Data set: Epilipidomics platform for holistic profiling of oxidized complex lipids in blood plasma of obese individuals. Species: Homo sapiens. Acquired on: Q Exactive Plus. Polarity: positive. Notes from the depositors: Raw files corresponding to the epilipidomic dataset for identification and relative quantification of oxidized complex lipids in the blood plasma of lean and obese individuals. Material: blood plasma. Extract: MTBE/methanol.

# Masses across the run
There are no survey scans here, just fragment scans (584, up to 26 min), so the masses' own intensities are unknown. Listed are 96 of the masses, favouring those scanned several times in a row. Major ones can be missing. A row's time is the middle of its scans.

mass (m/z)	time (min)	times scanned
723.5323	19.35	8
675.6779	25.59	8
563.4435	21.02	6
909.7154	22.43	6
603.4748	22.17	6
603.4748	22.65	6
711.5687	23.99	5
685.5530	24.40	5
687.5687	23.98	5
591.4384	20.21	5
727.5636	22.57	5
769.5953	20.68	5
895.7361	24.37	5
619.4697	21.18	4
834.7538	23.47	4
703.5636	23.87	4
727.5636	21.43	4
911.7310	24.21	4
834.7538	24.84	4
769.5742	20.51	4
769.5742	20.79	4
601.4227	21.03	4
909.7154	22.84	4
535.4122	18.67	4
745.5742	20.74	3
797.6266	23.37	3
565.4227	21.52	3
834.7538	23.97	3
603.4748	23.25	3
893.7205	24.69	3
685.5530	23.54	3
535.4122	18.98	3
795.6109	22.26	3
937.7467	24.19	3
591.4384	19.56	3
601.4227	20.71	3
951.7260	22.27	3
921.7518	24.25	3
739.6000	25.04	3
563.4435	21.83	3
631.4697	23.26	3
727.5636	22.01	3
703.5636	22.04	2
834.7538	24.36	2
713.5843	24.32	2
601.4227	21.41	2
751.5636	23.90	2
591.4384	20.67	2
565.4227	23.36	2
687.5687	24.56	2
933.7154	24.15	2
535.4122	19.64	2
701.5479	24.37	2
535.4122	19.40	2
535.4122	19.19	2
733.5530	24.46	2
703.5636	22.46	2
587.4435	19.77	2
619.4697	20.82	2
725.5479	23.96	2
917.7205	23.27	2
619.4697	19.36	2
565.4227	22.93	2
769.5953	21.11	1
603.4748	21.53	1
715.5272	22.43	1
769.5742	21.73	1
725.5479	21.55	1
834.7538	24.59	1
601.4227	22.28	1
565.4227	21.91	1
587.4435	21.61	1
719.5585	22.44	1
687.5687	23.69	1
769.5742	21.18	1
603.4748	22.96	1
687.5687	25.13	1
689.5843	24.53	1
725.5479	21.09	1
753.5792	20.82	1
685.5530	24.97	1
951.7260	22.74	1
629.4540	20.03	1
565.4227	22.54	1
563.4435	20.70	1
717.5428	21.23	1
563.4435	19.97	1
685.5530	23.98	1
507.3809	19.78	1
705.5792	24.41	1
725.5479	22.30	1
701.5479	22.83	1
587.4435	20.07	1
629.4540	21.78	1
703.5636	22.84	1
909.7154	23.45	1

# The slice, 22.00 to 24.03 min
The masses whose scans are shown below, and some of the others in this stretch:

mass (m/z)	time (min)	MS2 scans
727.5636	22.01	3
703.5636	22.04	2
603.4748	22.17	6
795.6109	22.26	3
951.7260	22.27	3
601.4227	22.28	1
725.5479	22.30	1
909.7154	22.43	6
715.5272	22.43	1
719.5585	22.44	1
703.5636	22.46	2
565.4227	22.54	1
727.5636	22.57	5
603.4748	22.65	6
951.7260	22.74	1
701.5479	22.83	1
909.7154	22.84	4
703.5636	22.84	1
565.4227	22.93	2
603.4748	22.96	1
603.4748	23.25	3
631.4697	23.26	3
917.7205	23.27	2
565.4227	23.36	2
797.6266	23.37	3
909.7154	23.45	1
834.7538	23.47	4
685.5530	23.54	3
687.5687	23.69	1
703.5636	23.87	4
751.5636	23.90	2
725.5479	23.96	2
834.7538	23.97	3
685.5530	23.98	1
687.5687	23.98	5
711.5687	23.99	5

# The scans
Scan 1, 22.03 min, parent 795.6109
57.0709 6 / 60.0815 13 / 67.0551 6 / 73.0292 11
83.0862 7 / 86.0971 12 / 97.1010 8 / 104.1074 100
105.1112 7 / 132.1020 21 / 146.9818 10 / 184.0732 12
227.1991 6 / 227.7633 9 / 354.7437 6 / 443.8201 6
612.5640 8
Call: Small ions: 132.1020 C6H14NO2+, 104.1074 C5H14NO+, 86.0971 C5H12N+, 83.0862 C6H11+. Possible markers: 104.1074 (choline).

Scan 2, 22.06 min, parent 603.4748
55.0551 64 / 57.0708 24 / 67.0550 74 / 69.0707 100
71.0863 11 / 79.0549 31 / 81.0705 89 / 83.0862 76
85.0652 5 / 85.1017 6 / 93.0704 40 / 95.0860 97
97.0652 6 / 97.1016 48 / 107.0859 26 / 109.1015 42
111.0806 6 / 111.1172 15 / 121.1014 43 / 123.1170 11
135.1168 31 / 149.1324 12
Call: Small ions: 123.1170 C9H15+, 121.1014 C9H13+, 111.1172 C8H15+, 111.0806 C7H11O+, 109.1015 C8H13+, 107.0859 C8H11+, 97.1016 C7H13+, 97.0652 C6H9O+, 95.0860 C7H11+, 93.0704 C7H9+, 85.1017 C6H13+, 83.0862 C6H11+, 81.0705 C6H9+, 79.0549 C6H7+, 71.0863 C5H11+.

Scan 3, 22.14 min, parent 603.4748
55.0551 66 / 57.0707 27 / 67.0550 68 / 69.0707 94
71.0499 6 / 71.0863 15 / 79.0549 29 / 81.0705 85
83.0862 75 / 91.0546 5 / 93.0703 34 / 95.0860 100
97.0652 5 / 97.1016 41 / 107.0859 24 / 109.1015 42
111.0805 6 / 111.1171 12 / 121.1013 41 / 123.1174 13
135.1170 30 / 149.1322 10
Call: Small ions: 135.1170 C10H15+, 123.1174 C9H15+, 121.1013 C9H13+, 111.1171 C8H15+, 111.0805 C7H11O+, 109.1015 C8H13+, 107.0859 C8H11+, 97.1016 C7H13+, 95.0860 C7H11+, 93.0703 C7H9+, 83.0862 C6H11+, 81.0705 C6H9+, 79.0549 C6H7+, 71.0863 C5H11+, 71.0499 C4H7O+.

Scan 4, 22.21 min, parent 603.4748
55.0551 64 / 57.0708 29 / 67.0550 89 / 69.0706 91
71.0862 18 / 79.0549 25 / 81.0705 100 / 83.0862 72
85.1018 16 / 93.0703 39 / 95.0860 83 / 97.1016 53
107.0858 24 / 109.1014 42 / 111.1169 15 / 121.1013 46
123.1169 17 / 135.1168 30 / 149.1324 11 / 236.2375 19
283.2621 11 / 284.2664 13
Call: Small ions: 123.1169 C9H15+, 121.1013 C9H13+, 111.1169 C8H15+, 109.1014 C8H13+, 107.0858 C8H11+, 97.1016 C7H13+, 95.0860 C7H11+, 93.0703 C7H9+, 85.1018 C6H13+, 83.0862 C6H11+, 81.0705 C6H9+, 79.0549 C6H7+, 71.0862 C5H11+, 69.0706 C5H9+.

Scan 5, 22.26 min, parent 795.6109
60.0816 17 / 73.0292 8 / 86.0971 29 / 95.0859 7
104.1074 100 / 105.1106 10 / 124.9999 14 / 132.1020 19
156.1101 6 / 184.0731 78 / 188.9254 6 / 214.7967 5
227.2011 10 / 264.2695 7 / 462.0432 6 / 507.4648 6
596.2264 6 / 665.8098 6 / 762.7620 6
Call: Small ions: 132.1020 C6H14NO2+, 104.1074 C5H14NO+, 95.0859 C7H11+, 86.0971 C5H12N+. Possible markers: 104.1074 (choline).

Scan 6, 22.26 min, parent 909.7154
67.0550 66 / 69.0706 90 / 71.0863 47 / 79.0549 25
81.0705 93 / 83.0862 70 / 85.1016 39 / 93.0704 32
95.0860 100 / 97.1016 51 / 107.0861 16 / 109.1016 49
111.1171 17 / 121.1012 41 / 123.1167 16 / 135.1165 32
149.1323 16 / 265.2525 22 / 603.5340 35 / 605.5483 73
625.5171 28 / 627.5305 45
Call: Best ion formula, uncertain: C55H98NaO8+.
Peaks: 603.5340: C37H72NaO4+ | 149.1323: C11H17+ | 135.1165: C10H15+ | 123.1167: C9H15+ | 121.1012: C9H13+ | 111.1171: C8H15+ | 109.1016: C8H13+ | 107.0861: C8H11+ | 97.1016: C7H13+ | 95.0860: C7H11+ | 93.0704: C7H9+ | 85.1016: C6H13+ | 83.0862: C6H11+ | 81.0705: C6H9+ | 79.0549: C6H7+ | 71.0863: C5H11+ | 69.0706: C5H9+ | 67.0550: C5H7+

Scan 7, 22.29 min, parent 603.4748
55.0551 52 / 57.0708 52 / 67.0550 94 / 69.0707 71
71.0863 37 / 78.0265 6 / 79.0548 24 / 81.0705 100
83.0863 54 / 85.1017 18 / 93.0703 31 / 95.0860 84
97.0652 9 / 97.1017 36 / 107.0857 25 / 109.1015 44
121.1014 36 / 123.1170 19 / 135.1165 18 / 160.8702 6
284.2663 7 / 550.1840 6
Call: Small ions: 123.1170 C9H15+, 121.1014 C9H13+, 109.1015 C8H13+, 107.0857 C8H11+, 97.1017 C7H13+, 97.0652 C6H9O+, 95.0860 C7H11+, 93.0703 C7H9+, 85.1017 C6H13+, 83.0863 C6H11+, 81.0705 C6H9+, 79.0548 C6H7+, 71.0863 C5H11+.

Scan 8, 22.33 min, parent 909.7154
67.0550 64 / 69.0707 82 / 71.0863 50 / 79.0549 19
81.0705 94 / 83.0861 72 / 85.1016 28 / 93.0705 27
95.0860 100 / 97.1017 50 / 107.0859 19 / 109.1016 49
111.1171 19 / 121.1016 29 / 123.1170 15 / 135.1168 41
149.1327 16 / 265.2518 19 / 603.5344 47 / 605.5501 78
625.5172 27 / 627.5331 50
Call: Best ion formula, uncertain: C55H98NaO8+.
Peaks: 627.5331: C39H72NaO4+ | 605.5501: C37H74NaO4+ | 603.5344: C37H72NaO4+ | 265.2518: C16H34NaO+ | 149.1327: C11H17+ | 135.1168: C10H15+ | 123.1170: C9H15+ | 121.1016: C9H13+ | 111.1171: C8H15+ | 109.1016: C8H13+ | 107.0859: C8H11+ | 97.1017: C7H13+ | 95.0860: C7H11+ | 93.0705: C7H9+ | 85.1016: C6H13+ | 83.0861: C6H11+ | 81.0705: C6H9+ | 79.0549: C6H7+ | 71.0863: C5H11+ | 69.0707: C5H9+ | 67.0550: C5H7+

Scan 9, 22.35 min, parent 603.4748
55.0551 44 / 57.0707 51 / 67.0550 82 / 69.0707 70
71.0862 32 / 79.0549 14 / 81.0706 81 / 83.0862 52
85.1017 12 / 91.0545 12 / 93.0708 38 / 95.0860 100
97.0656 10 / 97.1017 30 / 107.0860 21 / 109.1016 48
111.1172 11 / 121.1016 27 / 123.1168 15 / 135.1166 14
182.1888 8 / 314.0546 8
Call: Small ions: 121.1016 C9H13+, 111.1172 C8H15+, 109.1016 C8H13+, 107.0860 C8H11+, 97.1017 C7H13+, 97.0656 C6H9O+, 95.0860 C7H11+, 91.0545 C7H7+, 85.1017 C6H13+, 83.0862 C6H11+, 81.0706 C6H9+, 79.0549 C6H7+, 71.0862 C5H11+.

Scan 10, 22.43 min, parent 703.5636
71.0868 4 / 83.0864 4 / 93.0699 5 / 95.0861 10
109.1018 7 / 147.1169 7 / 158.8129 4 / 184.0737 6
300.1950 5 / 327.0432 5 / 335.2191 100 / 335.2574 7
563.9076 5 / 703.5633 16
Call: Best ion formula, uncertain: C45H76NaO4+.

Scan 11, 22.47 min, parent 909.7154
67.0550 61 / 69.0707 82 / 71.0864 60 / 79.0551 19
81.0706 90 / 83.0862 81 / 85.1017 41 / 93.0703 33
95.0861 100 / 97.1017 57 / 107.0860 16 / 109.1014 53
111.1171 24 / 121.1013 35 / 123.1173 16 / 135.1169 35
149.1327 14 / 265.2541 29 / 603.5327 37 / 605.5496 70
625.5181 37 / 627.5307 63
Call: Best ion formula, uncertain: C55H98NaO8+.
Peaks: 625.5181: C39H70NaO4+ | 605.5496: C37H74NaO4+ | 265.2541: C18H33O+ | 149.1327: C11H17+ | 135.1169: C10H15+ | 123.1173: C9H15+ | 121.1013: C9H13+ | 111.1171: C8H15+ | 109.1014: C8H13+ | 107.0860: C8H11+ | 97.1017: C7H13+ | 95.0861: C7H11+ | 93.0703: C7H9+ | 85.1017: C6H13+ | 83.0862: C6H11+ | 81.0706: C6H9+ | 79.0551: C6H7+ | 71.0864: C5H11+ | 69.0707: C5H9+ | 67.0550: C5H7+

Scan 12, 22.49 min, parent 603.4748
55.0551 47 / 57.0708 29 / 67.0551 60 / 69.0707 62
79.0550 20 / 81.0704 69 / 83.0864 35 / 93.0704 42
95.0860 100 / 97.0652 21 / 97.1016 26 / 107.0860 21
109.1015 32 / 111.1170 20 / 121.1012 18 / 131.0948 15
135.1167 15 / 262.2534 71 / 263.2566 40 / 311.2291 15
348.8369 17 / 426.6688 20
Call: Small ions: 121.1012 C9H13+, 111.1170 C8H15+, 109.1015 C8H13+, 107.0860 C8H11+, 97.1016 C7H13+, 97.0652 C6H9O+, 95.0860 C7H11+, 93.0704 C7H9+, 81.0704 C6H9+, 79.0550 C6H7+.

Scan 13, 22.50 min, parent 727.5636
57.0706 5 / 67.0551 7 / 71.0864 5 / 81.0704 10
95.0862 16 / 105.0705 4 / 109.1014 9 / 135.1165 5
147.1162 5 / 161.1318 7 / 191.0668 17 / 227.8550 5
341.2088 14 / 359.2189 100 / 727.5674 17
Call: Small ions: 109.1014 C8H13+, 95.0862 C7H11+, 81.0704 C6H9+.

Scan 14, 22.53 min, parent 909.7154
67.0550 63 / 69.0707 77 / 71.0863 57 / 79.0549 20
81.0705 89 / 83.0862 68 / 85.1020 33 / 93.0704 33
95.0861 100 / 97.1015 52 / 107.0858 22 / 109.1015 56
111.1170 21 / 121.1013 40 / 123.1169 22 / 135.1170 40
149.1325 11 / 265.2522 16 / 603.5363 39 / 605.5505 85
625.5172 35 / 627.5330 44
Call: Best ion formula, uncertain: C55H98NaO8+.
Peaks: 627.5330: C39H72NaO4+ | 605.5505: C37H74NaO4+ | 265.2522: C16H34NaO+ | 149.1325: C11H17+ | 135.1170: C10H15+ | 123.1169: C9H15+ | 121.1013: C9H13+ | 111.1170: C8H15+ | 109.1015: C8H13+ | 107.0858: C8H11+ | 97.1015: C7H13+ | 95.0861: C7H11+ | 93.0704: C7H9+ | 85.1020: C6H13+ | 83.0862: C6H11+ | 81.0705: C6H9+ | 79.0549: C6H7+ | 71.0863: C5H11+ | 69.0707: C5H9+ | 67.0550: C5H7+

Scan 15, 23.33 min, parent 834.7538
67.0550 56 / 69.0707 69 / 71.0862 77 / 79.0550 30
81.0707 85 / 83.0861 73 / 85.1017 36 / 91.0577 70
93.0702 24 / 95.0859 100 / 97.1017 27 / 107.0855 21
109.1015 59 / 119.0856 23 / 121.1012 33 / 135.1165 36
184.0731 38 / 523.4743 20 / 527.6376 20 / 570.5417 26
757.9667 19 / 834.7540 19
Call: Small ions: 119.0856 C9H11+, 109.1015 C8H13+, 107.0855 C8H11+, 97.1017 C7H13+, 95.0859 C7H11+, 93.0702 C7H9+, 85.1017 C6H13+, 83.0861 C6H11+, 71.0862 C5H11+.

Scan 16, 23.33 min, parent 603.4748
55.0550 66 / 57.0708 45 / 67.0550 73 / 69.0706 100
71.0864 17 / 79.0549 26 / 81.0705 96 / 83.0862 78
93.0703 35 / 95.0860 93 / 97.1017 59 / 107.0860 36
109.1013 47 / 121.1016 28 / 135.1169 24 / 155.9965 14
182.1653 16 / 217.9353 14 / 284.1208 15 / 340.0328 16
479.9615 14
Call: Formula candidates: C34H68O6P+ 0.52. If right, neutral C34H67O6P, [M+H]+. Assuming C34H68O6P+: assigned ions: 135.1169 C10H15+, 121.1016 C9H13+, 109.1013 C8H13+, 107.0860 C8H11+, 97.1017 C7H13+, 95.0860 C7H11+, 93.0703 C7H9+, 83.0862 C6H11+, 81.0705 C6H9+, 79.0549 C6H7+, 71.0864 C5H11+, 69.0706 C5H9+, 67.0550 C5H7+, 57.0708 C4H9+, 55.0550 C4H7+.

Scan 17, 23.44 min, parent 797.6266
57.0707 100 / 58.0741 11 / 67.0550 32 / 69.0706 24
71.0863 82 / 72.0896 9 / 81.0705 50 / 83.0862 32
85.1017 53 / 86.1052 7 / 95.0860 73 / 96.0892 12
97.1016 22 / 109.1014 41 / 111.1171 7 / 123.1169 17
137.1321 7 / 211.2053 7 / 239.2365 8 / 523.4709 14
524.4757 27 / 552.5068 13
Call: Small ions: 123.1169 C9H15+, 111.1171 C8H15+, 109.1014 C8H13+, 97.1016 C7H13+, 95.0860 C7H11+, 85.1017 C6H13+, 83.0862 C6H11+, 81.0705 C6H9+, 71.0863 C5H11+, 69.0706 C5H9+.

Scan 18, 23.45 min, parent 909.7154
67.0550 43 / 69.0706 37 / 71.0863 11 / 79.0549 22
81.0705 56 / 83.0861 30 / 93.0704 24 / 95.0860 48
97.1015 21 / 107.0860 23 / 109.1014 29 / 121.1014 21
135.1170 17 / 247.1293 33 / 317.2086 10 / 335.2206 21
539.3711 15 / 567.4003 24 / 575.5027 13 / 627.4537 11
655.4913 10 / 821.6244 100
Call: Best ion formula, uncertain: C55H98NaO8+.
Peaks: 575.5027: C35H68NaO4+ | 335.2206: C18H32NaO4+ | 135.1170: C10H15+ | 121.1014: C9H13+ | 109.1014: C8H13+ | 107.0860: C8H11+ | 97.1015: C7H13+ | 95.0860: C7H11+ | 93.0704: C7H9+ | 83.0861: C6H11+ | 81.0705: C6H9+ | 79.0549: C6H7+ | 71.0863: C5H11+ | 69.0706: C5H9+ | 67.0550: C5H7+

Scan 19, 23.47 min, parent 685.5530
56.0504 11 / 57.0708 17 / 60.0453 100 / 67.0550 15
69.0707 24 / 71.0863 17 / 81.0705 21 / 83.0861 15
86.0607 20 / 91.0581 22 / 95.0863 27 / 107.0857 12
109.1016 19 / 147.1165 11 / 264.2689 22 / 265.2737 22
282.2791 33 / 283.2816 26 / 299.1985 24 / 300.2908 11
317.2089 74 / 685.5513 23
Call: Best ion formula, uncertain: C45H74NaO3+. A better scan would help confirm this.

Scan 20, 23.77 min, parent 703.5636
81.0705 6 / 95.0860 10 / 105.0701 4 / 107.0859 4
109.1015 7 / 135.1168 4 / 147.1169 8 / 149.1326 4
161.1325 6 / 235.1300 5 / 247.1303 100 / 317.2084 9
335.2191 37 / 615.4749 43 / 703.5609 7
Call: Best ion formula, uncertain: C45H76NaO4+.

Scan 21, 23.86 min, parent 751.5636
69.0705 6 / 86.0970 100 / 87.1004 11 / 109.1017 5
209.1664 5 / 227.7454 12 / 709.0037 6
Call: Small ions: 86.0970 C5H12N+, 69.0705 C5H9+. Possible markers: 86.0970 (leucine or isoleucine immonium).

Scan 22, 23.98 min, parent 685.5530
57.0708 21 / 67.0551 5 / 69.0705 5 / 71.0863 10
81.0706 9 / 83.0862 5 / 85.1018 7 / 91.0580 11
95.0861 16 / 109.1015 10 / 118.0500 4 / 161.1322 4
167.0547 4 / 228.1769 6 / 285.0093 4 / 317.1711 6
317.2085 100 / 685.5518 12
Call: Best ion formula, uncertain: C45H74NaO3+.

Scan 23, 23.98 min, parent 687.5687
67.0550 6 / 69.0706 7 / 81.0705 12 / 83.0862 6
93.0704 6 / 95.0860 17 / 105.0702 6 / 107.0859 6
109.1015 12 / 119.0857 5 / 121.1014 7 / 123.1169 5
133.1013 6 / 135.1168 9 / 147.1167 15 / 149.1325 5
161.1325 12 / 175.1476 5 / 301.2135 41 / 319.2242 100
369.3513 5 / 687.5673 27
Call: Best ion formula, uncertain: C45H76NaO3+.

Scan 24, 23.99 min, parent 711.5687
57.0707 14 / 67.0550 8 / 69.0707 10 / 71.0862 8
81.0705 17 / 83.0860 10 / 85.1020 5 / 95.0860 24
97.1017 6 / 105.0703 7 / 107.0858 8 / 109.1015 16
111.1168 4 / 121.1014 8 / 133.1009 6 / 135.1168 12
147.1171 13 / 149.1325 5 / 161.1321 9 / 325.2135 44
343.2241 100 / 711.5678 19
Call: Best ion formula, uncertain: C47H76NaO3+.

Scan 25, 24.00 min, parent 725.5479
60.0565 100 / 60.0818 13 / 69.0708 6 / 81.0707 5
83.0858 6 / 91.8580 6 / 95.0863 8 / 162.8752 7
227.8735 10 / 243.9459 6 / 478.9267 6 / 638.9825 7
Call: Small ions: 95.0863 C7H11+, 83.0858 C6H11+.

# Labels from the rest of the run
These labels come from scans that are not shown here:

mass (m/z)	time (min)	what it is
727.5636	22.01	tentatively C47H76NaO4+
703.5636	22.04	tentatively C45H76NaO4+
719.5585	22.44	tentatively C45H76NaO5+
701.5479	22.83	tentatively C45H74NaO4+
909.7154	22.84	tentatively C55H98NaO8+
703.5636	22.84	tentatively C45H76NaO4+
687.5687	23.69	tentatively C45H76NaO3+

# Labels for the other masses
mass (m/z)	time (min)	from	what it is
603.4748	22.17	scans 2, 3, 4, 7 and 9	not assigned
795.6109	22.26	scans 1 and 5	not assigned
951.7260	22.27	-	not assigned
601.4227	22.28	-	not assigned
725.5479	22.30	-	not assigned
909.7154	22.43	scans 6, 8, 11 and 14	tentatively C55H98NaO8+
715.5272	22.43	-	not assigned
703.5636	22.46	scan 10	tentatively C45H76NaO4+
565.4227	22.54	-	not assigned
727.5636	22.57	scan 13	not assigned
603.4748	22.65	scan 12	not assigned
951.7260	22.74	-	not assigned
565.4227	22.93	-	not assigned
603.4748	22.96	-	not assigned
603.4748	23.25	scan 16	not assigned
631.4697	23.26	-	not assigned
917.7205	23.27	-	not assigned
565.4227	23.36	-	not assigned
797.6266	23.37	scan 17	not assigned
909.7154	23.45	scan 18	tentatively C55H98NaO8+
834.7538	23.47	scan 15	not assigned
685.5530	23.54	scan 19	tentatively C45H74NaO3+
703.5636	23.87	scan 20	tentatively C45H76NaO4+
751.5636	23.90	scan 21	not assigned
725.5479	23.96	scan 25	not assigned
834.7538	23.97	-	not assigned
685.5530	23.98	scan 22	tentatively C45H74NaO3+
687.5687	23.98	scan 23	tentatively C45H76NaO3+
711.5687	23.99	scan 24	tentatively C47H76NaO3+